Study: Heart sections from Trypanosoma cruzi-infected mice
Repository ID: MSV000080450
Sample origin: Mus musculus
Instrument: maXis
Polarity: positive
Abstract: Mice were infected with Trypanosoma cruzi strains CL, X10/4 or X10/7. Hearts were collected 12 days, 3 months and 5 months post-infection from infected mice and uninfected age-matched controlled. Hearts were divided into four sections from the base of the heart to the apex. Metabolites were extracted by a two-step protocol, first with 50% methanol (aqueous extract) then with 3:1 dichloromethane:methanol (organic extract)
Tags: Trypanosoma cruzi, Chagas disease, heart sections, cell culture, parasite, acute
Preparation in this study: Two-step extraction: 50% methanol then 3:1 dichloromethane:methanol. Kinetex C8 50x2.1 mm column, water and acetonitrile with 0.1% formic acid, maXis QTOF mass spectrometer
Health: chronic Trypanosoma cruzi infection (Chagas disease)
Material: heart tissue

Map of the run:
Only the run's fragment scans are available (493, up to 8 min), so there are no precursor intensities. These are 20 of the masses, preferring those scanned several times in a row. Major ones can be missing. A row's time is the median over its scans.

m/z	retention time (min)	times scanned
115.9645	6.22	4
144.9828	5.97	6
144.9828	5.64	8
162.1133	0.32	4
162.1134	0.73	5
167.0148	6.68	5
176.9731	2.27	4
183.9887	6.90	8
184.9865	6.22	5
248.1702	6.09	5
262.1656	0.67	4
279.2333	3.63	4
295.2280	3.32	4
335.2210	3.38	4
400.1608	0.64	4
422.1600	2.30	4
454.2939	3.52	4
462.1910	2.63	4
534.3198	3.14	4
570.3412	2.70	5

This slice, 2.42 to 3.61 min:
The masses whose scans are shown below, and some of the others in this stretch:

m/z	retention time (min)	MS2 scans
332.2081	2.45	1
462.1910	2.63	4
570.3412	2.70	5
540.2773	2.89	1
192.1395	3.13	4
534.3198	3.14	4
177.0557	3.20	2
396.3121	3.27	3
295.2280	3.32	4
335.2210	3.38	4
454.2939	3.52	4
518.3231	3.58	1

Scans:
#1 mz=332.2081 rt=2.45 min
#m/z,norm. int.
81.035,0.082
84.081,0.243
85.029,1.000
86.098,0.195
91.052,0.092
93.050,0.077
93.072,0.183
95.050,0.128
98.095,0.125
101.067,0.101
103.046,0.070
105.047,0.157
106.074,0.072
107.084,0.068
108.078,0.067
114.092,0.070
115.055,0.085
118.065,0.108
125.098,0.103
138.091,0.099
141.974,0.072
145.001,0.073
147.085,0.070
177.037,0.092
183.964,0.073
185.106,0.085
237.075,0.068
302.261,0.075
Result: [M+H]+ of CAR 9:1;O2, C16H29NO6 (rule-based lipid annotation). The places of the oxygens and of any double bond are not determined.
Fragment ions: 138.091: C8H12NO+; 125.098: C8H13O+; 118.065: C8H8N+; 115.055: C9H7+; 114.092: C6H12NO+; 98.095: C6H12N+; 95.050: C6H7O+; 86.098: C5H12N+; 85.029: C4H5O2+; 84.081: C5H10N+; 81.035: C5H5O+

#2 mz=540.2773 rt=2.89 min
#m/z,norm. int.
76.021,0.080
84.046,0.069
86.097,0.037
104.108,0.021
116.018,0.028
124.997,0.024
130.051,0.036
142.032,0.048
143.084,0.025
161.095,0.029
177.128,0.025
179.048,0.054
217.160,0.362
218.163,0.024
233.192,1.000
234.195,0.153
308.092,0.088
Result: C26H42N3O7S+; most likely C26H41N3O7S as [M+H]+. No structure assigned. (p = 0.91).
Fragment ions: 308.092: C10H18N3O6S+; 217.160: C15H21O+; 142.032: C6H8NOS+; 84.046: C4H6NO+; 76.021: C2H6NS+

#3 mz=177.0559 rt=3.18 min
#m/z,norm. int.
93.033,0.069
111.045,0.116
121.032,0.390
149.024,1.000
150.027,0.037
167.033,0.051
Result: Composition C10H9O3+; not identified further. (p = 1.00).
Fragment ions: 149.024: C8H5O3+ loss of C2H4; 111.045: C6H7O2+ loss of C4H2O; 93.033: C6H5O+ loss of C4H4O2
Chance of each structure for C10H10O4 [M+H-H2O]+: 35% Monoethyl phthalate, CCOC(=O)c1ccccc1C(=O)O; 65% not listed

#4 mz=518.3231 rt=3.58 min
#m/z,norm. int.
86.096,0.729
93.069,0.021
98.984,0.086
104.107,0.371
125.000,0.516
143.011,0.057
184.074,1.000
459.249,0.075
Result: Composition C24H50NNaO7P+; not identified further. This ion alone may not settle the call. (p = 0.96).
Fragment ions: 459.249: C21H41NaO7P+ loss of C3H9N; 104.107: C5H14NO+; 86.096: C5H12N+

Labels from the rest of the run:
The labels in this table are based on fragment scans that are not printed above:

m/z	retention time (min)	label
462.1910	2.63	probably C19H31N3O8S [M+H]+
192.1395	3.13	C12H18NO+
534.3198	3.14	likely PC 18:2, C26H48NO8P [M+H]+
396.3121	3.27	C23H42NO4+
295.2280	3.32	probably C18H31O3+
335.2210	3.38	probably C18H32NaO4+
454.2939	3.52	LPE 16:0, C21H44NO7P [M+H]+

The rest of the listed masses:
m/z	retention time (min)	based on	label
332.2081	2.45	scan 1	CAR 9:1;O2, C16H29NO6 [M+H]+
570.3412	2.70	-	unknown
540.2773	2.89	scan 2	probably C26H41N3O7S [M+H]+
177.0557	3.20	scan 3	C10H9O3+
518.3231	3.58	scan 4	probably C24H50NNaO7P+